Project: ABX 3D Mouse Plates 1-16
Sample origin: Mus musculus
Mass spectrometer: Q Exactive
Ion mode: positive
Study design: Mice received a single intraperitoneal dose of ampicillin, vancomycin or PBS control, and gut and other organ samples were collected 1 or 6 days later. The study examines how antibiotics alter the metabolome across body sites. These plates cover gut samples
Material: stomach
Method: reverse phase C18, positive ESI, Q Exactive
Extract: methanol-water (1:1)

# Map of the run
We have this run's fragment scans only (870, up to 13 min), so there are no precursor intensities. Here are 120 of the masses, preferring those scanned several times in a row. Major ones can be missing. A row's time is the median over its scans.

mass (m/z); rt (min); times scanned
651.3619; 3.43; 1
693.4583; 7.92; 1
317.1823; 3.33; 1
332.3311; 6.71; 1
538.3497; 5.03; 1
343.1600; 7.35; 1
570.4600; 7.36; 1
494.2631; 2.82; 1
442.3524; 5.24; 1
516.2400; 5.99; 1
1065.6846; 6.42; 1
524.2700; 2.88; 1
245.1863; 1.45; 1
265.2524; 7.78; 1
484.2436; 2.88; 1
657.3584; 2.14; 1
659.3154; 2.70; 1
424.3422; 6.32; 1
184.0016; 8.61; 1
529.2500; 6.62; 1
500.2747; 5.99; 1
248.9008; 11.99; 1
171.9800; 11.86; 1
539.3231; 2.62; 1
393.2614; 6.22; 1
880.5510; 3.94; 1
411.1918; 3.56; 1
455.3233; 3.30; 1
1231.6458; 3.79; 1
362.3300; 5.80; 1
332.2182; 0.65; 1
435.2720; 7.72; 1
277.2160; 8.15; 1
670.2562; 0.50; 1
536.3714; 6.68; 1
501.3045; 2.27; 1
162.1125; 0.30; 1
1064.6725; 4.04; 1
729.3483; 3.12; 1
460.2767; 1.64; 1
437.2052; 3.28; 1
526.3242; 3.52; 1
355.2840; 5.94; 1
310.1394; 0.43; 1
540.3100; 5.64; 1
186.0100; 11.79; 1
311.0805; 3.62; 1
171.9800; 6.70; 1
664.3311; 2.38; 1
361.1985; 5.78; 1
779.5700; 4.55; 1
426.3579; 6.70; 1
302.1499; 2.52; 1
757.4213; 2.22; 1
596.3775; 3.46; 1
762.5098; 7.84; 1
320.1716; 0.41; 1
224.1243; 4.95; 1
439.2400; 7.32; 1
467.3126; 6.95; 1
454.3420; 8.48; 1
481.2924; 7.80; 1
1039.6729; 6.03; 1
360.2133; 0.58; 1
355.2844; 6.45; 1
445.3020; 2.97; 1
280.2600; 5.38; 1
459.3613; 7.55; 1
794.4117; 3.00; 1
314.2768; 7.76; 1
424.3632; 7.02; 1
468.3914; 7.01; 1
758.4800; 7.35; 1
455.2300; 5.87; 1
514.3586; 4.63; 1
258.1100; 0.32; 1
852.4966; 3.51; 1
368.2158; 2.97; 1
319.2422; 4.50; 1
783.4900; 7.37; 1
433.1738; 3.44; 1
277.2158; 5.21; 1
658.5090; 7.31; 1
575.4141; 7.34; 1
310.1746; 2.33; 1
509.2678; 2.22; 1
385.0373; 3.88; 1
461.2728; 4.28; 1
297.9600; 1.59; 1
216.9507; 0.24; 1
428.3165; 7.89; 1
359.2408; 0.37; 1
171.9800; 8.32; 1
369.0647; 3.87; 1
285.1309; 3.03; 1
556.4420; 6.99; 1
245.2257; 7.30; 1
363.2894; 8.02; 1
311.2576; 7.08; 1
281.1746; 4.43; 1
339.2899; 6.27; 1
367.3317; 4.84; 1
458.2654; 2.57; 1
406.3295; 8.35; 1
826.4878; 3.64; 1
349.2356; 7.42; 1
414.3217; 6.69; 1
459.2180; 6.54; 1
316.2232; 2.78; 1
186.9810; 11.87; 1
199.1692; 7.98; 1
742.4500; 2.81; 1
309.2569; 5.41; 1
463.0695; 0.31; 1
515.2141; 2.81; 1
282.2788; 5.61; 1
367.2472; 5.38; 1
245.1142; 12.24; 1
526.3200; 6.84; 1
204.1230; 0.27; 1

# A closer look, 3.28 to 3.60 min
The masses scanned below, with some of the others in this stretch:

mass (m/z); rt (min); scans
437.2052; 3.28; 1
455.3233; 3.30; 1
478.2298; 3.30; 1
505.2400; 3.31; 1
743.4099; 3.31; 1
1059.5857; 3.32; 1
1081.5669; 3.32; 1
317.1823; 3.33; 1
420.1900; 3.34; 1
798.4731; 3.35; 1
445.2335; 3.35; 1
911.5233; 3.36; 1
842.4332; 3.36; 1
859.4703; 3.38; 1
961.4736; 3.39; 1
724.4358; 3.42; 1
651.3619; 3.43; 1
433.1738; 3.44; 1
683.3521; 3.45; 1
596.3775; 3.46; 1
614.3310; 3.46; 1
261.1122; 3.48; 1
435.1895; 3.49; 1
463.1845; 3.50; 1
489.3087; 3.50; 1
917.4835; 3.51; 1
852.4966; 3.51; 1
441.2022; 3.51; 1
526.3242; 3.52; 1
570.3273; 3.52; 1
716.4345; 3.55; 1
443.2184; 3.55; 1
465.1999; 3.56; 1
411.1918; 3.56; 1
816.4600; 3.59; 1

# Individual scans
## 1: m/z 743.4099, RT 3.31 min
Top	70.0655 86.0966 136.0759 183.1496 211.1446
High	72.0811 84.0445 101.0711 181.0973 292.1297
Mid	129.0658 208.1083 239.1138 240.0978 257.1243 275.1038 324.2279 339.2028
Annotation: Fragments with one fitting formula: 136.0759 C8H10NO+, 129.0658 C5H9N2O2+, 101.0711 C4H9N2O+, 86.0966 C5H12N+, 84.0445 C4H6NO+, 72.0811 C4H10N+, 70.0655 C4H8N+. Possible markers: 136.0759 (tyrosine immonium), 86.0966 (leucine or isoleucine immonium), 84.0445 (glutamate or glutamine fragment).

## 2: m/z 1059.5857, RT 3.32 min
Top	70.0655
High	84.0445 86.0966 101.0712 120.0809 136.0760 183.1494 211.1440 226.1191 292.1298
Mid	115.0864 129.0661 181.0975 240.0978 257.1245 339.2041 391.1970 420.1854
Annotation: Fragments with one fitting formula: 136.0760 C8H10NO+, 129.0661 C5H9N2O2+, 120.0809 C8H10N+, 115.0864 C5H11N2O+, 101.0712 C4H9N2O+, 86.0966 C5H12N+, 84.0445 C4H6NO+, 70.0655 C4H8N+. Possible markers: 136.0760 (tyrosine immonium), 120.0809 (phenylalanine immonium), 86.0966 (leucine or isoleucine immonium).

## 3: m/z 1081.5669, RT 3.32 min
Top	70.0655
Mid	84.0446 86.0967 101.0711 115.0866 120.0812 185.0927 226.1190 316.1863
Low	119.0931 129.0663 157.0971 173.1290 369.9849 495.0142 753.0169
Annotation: Fragments with one fitting formula: 120.0812 C8H10N+, 115.0866 C5H11N2O+, 101.0711 C4H9N2O+, 86.0967 C5H12N+, 84.0446 C4H6NO+, 70.0655 C4H8N+. Possible markers: 84.0446 (glutamate or glutamine fragment), 70.0655 (proline immonium).

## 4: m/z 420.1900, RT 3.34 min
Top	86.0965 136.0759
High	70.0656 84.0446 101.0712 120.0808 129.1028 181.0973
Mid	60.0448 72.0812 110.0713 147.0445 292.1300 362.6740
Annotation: Ion formula probably C19H26N5O6+. (p = 0.60).
Peak formulas, by exact mass:
  292.1300 C14H18N3O4+
  181.0973 C9H13N2O2+
  147.0445 C9H7O2+
  136.0759 C8H10NO+
  129.1028 C6H13N2O+
  120.0808 C8H10N+
  110.0713 C5H8N3+
  101.0712 C4H9N2O+
  86.0965 C5H12N+
  84.0446 C4H6NO+
  72.0812 C4H10N+
  70.0656 C4H8N+
  60.0448 C2H6NO+

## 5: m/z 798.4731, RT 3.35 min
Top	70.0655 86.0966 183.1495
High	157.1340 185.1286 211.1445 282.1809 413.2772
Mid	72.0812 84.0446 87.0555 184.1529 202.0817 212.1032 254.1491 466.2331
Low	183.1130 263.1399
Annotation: Ion formula probably C36H64N9O11+. (p = 0.69).
Peak formulas, by exact mass:
  282.1809 C14H24N3O3+
  212.1032 C9H14N3O3+
  211.1445 C11H19N2O2+
  202.0817 C7H12N3O4+
  185.1286 C9H17N2O2+
  183.1495 C10H19N2O+
  157.1340 C8H17N2O+
  87.0555 C3H7N2O+
  86.0966 C5H12N+
  84.0446 C4H6NO+
  72.0812 C4H10N+
  70.0655 C4H8N+

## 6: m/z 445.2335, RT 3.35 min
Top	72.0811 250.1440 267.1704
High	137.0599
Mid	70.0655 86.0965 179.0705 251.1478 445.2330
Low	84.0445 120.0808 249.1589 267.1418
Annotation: Tentatively JBIR-94, COc1cc(CCC(=O)NCCCCNC(=O)CCc2ccc(O)c(OC)c2)ccc1O (C24H32N2O6, [M+H]+). (p = 0.69). Class: Phenols.
Chance of each structure for C24H32N2O6 [M+H]+:
  JBIR-94, COc1cc(CCC(=O)NCCCCNC(=O)CCc2ccc(O)c(OC)c2)ccc1O 0.69
  something else 0.31
Peak formulas, by exact mass:
  445.2330 C24H33N2O6+ precursor
  267.1704 C14H23N2O3+
  250.1440 C14H20NO3+
  179.0705 C10H11O3+
  137.0599 C8H9O2+
  86.0965 C5H12N+
  84.0445 C4H6NO+
  72.0811 C4H10N+
  70.0655 C4H8N+

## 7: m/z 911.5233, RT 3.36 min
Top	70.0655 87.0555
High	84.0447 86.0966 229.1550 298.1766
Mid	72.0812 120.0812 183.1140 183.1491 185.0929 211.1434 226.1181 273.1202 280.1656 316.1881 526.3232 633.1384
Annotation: Fragments with one fitting formula: 120.0812 C8H10N+, 87.0555 C3H7N2O+, 86.0966 C5H12N+, 84.0447 C4H6NO+, 72.0812 C4H10N+, 70.0655 C4H8N+. Possible markers: 86.0966 (leucine or isoleucine immonium), 84.0447 (glutamate or glutamine fragment), 70.0655 (proline immonium).

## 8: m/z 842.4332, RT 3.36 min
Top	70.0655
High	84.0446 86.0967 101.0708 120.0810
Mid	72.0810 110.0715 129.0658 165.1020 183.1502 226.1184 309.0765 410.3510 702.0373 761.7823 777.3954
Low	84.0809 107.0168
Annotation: Ion C46H60N5O10+, likely [2M+NH4]+ of C23H28N2O5; structure open. (p = 0.81). Class: Cinnamic acids and derivatives. Another ion of the same compound would help confirm this.
Peak formulas, by exact mass:
  226.1184 C10H16N3O3+
  183.1502 C10H19N2O+
  165.1020 C9H13N2O+
  129.0658 C5H9N2O2+
  120.0810 C8H10N+
  110.0715 C5H8N3+
  101.0708 C4H9N2O+
  86.0967 C5H12N+
  84.0809 C5H10N+
  84.0446 C4H6NO+
  72.0810 C4H10N+
  70.0655 C4H8N+

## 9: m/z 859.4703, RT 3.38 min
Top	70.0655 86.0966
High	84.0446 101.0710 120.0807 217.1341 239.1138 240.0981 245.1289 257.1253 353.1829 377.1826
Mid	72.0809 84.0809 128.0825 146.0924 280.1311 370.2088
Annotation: Ion C40H63N10O11+, likely [M+H]+ of C40H62N10O11; structure open. (p = 0.79).
Peak formulas, by exact mass:
  280.1311 C14H14N7+
  245.1289 C14H17N2O2+
  240.0981 C10H14N3O4+
  217.1341 C13H17N2O+
  146.0924 C5H12N3O2+
  128.0825 C5H10N3O+
  120.0807 C8H10N+
  101.0710 C4H9N2O+
  86.0966 C5H12N+
  84.0809 C5H10N+
  84.0446 C4H6NO+
  72.0809 C4H10N+
  70.0655 C4H8N+

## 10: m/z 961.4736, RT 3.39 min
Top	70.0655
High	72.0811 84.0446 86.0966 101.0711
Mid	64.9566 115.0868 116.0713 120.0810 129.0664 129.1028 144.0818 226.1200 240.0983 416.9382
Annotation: Fragments with one fitting formula: 129.1028 C6H13N2O+, 129.0664 C5H9N2O2+, 120.0810 C8H10N+, 116.0713 C5H10NO2+, 115.0868 C5H11N2O+, 101.0711 C4H9N2O+, 86.0966 C5H12N+, 84.0446 C4H6NO+, 72.0811 C4H10N+, 70.0655 C4H8N+. Possible markers: 86.0966 (leucine or isoleucine immonium), 84.0446 (glutamate or glutamine fragment), 70.0655 (proline immonium).

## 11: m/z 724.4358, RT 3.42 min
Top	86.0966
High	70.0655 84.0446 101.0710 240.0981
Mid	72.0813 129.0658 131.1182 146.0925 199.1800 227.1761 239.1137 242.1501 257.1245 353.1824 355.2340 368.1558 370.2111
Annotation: Fragments with one fitting formula: 146.0925 C5H12N3O2+, 131.1182 C6H15N2O+, 129.0658 C5H9N2O2+, 101.0710 C4H9N2O+, 86.0966 C5H12N+, 84.0446 C4H6NO+, 72.0813 C4H10N+, 70.0655 C4H8N+. Possible markers: 86.0966 (leucine or isoleucine immonium), 84.0446 (glutamate or glutamine fragment), 70.0655 (proline immonium).

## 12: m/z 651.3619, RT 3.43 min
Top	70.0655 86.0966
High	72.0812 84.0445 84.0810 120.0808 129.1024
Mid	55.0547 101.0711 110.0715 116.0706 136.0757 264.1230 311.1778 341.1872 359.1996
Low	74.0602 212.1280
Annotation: Fragments with one fitting formula: 136.0757 C8H10NO+, 129.1024 C6H13N2O+, 120.0808 C8H10N+, 116.0706 C5H10NO2+, 110.0715 C5H8N3+, 101.0711 C4H9N2O+, 86.0966 C5H12N+, 84.0810 C5H10N+, 84.0445 C4H6NO+, 72.0812 C4H10N+, 70.0655 C4H8N+, 55.0547 C4H7+. Possible markers: 120.0808 (phenylalanine immonium), 110.0715 (histidine immonium), 86.0966 (leucine or isoleucine immonium).

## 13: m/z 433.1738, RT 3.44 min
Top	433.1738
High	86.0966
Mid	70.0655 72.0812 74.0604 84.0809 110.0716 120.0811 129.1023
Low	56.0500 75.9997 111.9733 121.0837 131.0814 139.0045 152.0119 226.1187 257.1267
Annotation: Ion formula probably C23H26N2NaO5+. (p = 0.70).
Peak formulas, by exact mass:
  433.1738 C23H26N2NaO5+ precursor
  257.1267 C13H18N2NaO2+
  131.0814 C5H11N2O2+
  129.1023 C6H13N2O+
  120.0811 C8H10N+
  86.0966 C5H12N+
  84.0809 C5H10N+
  74.0604 C3H8NO+
  72.0812 C4H10N+
  70.0655 C4H8N+
  56.0500 C3H6N+

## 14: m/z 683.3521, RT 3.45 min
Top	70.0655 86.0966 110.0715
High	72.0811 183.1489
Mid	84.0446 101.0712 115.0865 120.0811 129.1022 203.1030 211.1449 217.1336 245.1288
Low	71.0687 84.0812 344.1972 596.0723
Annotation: Fragments with one fitting formula: 120.0811 C8H10N+, 115.0865 C5H11N2O+, 110.0715 C5H8N3+, 101.0712 C4H9N2O+, 86.0966 C5H12N+, 84.0446 C4H6NO+, 72.0811 C4H10N+, 70.0655 C4H8N+. Possible markers: 110.0715 (histidine immonium), 86.0966 (leucine or isoleucine immonium), 84.0446 (glutamate or glutamine fragment).

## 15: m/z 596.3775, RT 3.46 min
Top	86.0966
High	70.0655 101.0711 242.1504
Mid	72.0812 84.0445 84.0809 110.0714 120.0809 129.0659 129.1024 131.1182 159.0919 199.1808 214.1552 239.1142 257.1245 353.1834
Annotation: Fragments with one fitting formula: 159.0919 C10H11N2+, 131.1182 C6H15N2O+, 129.1024 C6H13N2O+, 129.0659 C5H9N2O2+, 120.0809 C8H10N+, 110.0714 C5H8N3+, 101.0711 C4H9N2O+, 86.0966 C5H12N+, 84.0809 C5H10N+, 84.0445 C4H6NO+, 72.0812 C4H10N+, 70.0655 C4H8N+. Possible markers: 86.0966 (leucine or isoleucine immonium), 84.0445 (glutamate or glutamine fragment), 70.0655 (proline immonium).

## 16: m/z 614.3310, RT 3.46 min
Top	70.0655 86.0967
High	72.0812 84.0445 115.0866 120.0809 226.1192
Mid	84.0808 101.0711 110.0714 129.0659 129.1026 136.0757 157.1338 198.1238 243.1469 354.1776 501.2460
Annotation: Fragments with one fitting formula: 157.1338 C8H17N2O+, 129.1026 C6H13N2O+, 129.0659 C5H9N2O2+, 120.0809 C8H10N+, 115.0866 C5H11N2O+, 110.0714 C5H8N3+, 101.0711 C4H9N2O+, 86.0967 C5H12N+, 84.0808 C5H10N+, 84.0445 C4H6NO+, 72.0812 C4H10N+, 70.0655 C4H8N+. Possible markers: 120.0809 (phenylalanine immonium), 86.0967 (leucine or isoleucine immonium), 84.0445 (glutamate or glutamine fragment).

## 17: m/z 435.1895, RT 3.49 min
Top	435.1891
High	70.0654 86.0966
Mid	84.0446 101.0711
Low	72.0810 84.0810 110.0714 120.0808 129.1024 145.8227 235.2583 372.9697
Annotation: Ion C23H28N2NaO5+, likely [M+Na]+ of C23H28N2O5; structure open. (p = 0.85). Class: Cinnamic acids and derivatives. Another ion of the same compound would help confirm this.
Peak formulas, by exact mass:
  435.1891 C23H28N2NaO5+ precursor
  129.1024 C6H13N2O+
  120.0808 C8H10N+
  101.0711 C4H9N2O+
  86.0966 C5H12N+
  84.0810 C5H10N+
  84.0446 C4H6NO+
  72.0810 C4H10N+
  70.0654 C4H8N+

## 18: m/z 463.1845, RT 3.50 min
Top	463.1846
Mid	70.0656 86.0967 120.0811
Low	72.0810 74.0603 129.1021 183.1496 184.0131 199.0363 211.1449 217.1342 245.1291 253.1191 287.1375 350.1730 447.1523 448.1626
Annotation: Tentatively Diferuloyl putrescine, COc1cc(C=CC(=O)NCCCCNC(=O)C=Cc2ccc(O)c(OC)c2)ccc1O (C24H28N2O6, [M+Na]+). (p = 0.63). Class: Cinnamic acids and derivatives.
Chance of each structure for C24H28N2O6 [M+Na]+:
  Diferuloyl putrescine, COc1cc(C=CC(=O)NCCCCNC(=O)C=Cc2ccc(O)c(OC)c2)ccc1O 0.63
  COc1ccc(C=CC(=O)NCCCCNC(=O)C=Cc2ccc(OC)c(O)c2)cc1O 0.05
  something else 0.32
Peak formulas, by exact mass:
  463.1846 C24H28N2NaO6+ precursor
  448.1626 C23H25N2NaO6+•
  447.1523 C23H24N2NaO6+ (CH4 lost)
  350.1730 C20H25NNaO3+
  287.1375 C14H20N2NaO3+
  245.1291 C14H17N2O2+
  217.1342 C13H17N2O+
  211.1449 C11H19N2O2+
  199.0363 C10H8NaO3+
  183.1496 C10H19N2O+
  129.1021 C6H13N2O+
  120.0811 C8H10N+
  86.0967 C5H12N+
  74.0603 C3H8NO+
  72.0810 C4H10N+
  70.0656 C4H8N+

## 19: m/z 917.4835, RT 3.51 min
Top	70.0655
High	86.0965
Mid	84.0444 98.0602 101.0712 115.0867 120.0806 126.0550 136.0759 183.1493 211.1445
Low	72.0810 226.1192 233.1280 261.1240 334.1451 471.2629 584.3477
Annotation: Fragments with one fitting formula: 136.0759 C8H10NO+, 126.0550 C6H8NO2+, 120.0806 C8H10N+, 115.0867 C5H11N2O+, 101.0712 C4H9N2O+, 98.0602 C5H8NO+, 86.0965 C5H12N+, 84.0444 C4H6NO+, 70.0655 C4H8N+. Possible markers: 86.0965 (leucine or isoleucine immonium), 84.0444 (glutamate or glutamine fragment), 70.0655 (proline immonium).

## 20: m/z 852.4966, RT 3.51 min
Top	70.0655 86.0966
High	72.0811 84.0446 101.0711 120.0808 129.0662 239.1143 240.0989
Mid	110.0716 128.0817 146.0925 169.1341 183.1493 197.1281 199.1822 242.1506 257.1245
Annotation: Fragments with one fitting formula: 169.1341 C9H17N2O+, 146.0925 C5H12N3O2+, 129.0662 C5H9N2O2+, 128.0817 C5H10N3O+, 120.0808 C8H10N+, 101.0711 C4H9N2O+, 86.0966 C5H12N+, 84.0446 C4H6NO+, 72.0811 C4H10N+, 70.0655 C4H8N+. Possible markers: 120.0808 (phenylalanine immonium), 86.0966 (leucine or isoleucine immonium), 84.0446 (glutamate or glutamine fragment).

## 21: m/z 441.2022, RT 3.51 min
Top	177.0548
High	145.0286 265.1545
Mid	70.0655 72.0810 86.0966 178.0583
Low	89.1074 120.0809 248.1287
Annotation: Elutes with scan 18, and together they fit one molecule, C24H28N2O6, as [M+Na]+ there and [M+H]+ here. [M+H]+ of C24H28N2O6. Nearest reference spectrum Diferuloyl putrescine, COc1cc(C=CC(=O)NCCCCNC(=O)C=Cc2ccc(O)c(OC)c2)ccc1O; the fit is partial, so an isomer is as likely. Class: Benzenoids / Phenols.
Peak formulas, by exact mass:
  265.1545 C14H21N2O3+
  248.1287 C14H18NO3+
  177.0548 C10H9O3+
  145.0286 C9H5O2+

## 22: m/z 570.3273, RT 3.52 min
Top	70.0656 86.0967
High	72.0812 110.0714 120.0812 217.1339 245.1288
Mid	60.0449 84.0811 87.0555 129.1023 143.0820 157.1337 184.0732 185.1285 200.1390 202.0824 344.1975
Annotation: Ion formula probably C28H45N5NaO6+. Another ion of the same compound would help confirm this. (p = 0.60).
Peak formulas, by exact mass:
  245.1288 C14H17N2O2+
  217.1339 C13H17N2O+
  202.0824 C7H12N3O4+
  200.1390 C9H18N3O2+
  185.1285 C9H17N2O2+
  157.1337 C8H17N2O+
  143.0820 C6H11N2O2+
  129.1023 C6H13N2O+
  120.0812 C8H10N+
  110.0714 C5H8N3+
  87.0555 C3H7N2O+
  86.0967 C5H12N+
  84.0811 C5H10N+
  72.0812 C4H10N+
  70.0656 C4H8N+
  60.0449 C2H6NO+

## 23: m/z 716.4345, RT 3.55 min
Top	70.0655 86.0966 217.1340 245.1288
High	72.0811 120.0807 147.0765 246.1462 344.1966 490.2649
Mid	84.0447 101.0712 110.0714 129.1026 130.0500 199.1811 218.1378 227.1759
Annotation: Ion C36H58N7O8+, likely [M+H]+ of C36H57N7O8; structure open. (p = 0.93). Class: Polypeptides.
Peak formulas, by exact mass:
  344.1966 C19H26N3O3+
  245.1288 C14H17N2O2+
  227.1759 C12H23N2O2+
  217.1340 C13H17N2O+
  199.1811 C11H23N2O+
  147.0765 C5H11N2O3+
  130.0500 C5H8NO3+
  129.1026 C6H13N2O+
  120.0807 C8H10N+
  110.0714 C5H8N3+
  101.0712 C4H9N2O+
  86.0966 C5H12N+
  84.0447 C4H6NO+
  72.0811 C4H10N+
  70.0655 C4H8N+

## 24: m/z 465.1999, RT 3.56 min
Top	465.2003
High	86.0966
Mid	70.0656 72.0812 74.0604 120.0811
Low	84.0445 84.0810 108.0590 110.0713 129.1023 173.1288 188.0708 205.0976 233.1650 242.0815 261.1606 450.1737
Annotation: Ion C24H30N2NaO6+, likely [M+Na]+ of C24H30N2O6; structure open. (p = 0.86). Class: Cinnamic acids and derivatives. Another ion of the same compound would help confirm this.
Peak formulas, by exact mass:
  465.2003 C24H30N2NaO6+ precursor
  233.1650 C14H21N2O+
  188.0708 C11H10NO2+
  173.1288 C8H17N2O2+
  129.1023 C6H13N2O+
  120.0811 C8H10N+
  86.0966 C5H12N+
  84.0810 C5H10N+
  84.0445 C4H6NO+
  74.0604 C3H8NO+
  72.0812 C4H10N+
  70.0656 C4H8N+

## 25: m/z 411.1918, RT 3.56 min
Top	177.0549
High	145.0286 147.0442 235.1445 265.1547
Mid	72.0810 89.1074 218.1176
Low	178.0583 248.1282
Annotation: Likely COc1cc(C=CC(=O)NCCCCNC(=O)C=Cc2ccc(O)cc2)ccc1O (C23H26N2O5, [M+H]+). (p = 0.73). Class: Cinnamic acids and derivatives.
Chance of each structure for C23H26N2O5 [M+H]+:
  COc1cc(C=CC(=O)NCCCCNC(=O)C=Cc2ccc(O)cc2)ccc1O 0.73
  Coumaroyl feruloylputrescine, COc1cc(C=CC(=O)N(CCCCN)C(=O)C=Cc2ccc(O)cc2)ccc1O 0.04
  something else 0.23
Peak formulas, by exact mass:
  265.1547 C14H21N2O3+
  235.1445 C13H19N2O2+ from *NCCCCNC(=O)C=Cc1ccc(O)cc1
  218.1176 C13H16NO2+ from *CCCCNC(=O)C=Cc1ccc(O)cc1
  177.0549 C10H9O3+ feruloyl acylium
  147.0442 C9H7O2+ coumaroyl acylium
  145.0286 C9H5O2+
  89.1074 C4H13N2+
  72.0810 C4H10N+

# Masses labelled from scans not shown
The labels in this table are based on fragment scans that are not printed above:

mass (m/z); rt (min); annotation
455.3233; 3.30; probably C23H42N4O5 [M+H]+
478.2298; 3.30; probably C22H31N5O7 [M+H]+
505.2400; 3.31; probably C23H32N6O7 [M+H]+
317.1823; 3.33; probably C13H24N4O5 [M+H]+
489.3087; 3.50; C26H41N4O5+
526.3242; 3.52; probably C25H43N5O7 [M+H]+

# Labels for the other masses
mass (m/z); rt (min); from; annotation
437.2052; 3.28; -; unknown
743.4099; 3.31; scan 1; unknown
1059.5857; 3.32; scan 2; unknown
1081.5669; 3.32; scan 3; unknown
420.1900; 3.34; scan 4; tentatively C19H26N5O6+
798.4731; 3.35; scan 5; tentatively C36H64N9O11+
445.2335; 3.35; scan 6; tentatively JBIR-94, C24H32N2O6 [M+H]+
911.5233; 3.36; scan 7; unknown
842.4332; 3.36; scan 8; probably C23H28N2O5 [2M+NH4]+
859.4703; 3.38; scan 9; probably C40H62N10O11 [M+H]+
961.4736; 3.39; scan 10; unknown
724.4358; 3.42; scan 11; unknown
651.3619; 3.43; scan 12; unknown
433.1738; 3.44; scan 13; tentatively C23H26N2NaO5+
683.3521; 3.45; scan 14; unknown
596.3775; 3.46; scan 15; unknown
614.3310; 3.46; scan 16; unknown
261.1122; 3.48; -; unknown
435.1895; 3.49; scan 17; probably C23H28N2O5 [M+Na]+
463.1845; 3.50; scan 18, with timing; probably [M+Na]+ of the molecule that gives 441.2022 (tentatively Diferuloyl putrescine or an isomer)
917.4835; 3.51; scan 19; unknown
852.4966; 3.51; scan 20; unknown
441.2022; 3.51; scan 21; tentatively Diferuloyl putrescine or an isomer, C24H28N2O6 [M+H]+
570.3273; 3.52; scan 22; tentatively C28H45N5NaO6+
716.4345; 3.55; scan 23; probably C36H57N7O8 [M+H]+
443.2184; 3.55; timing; probably [M+H]+ of the molecule that gives 465.1999 (C24H30N2O6)
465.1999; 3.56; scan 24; probably C24H30N2O6 [M+Na]+
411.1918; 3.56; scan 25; likely COc1cc(C=CC(=O)NCCCCNC(=O)C=Cc2ccc(O)cc2)ccc1O, C23H26N2O5 [M+H]+
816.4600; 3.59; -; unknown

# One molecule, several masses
- At 3.51 min, 2 masses probably come from one molecule, tentatively Diferuloyl putrescine or an isomer (C24H28N2O6): 441.2022 [M+H]+ and 463.1845 [M+Na]+.
- At 3.56 min, 2 masses probably come from one molecule, C24H30N2O6: 465.1999 [M+Na]+ and 443.2184 [M+H]+.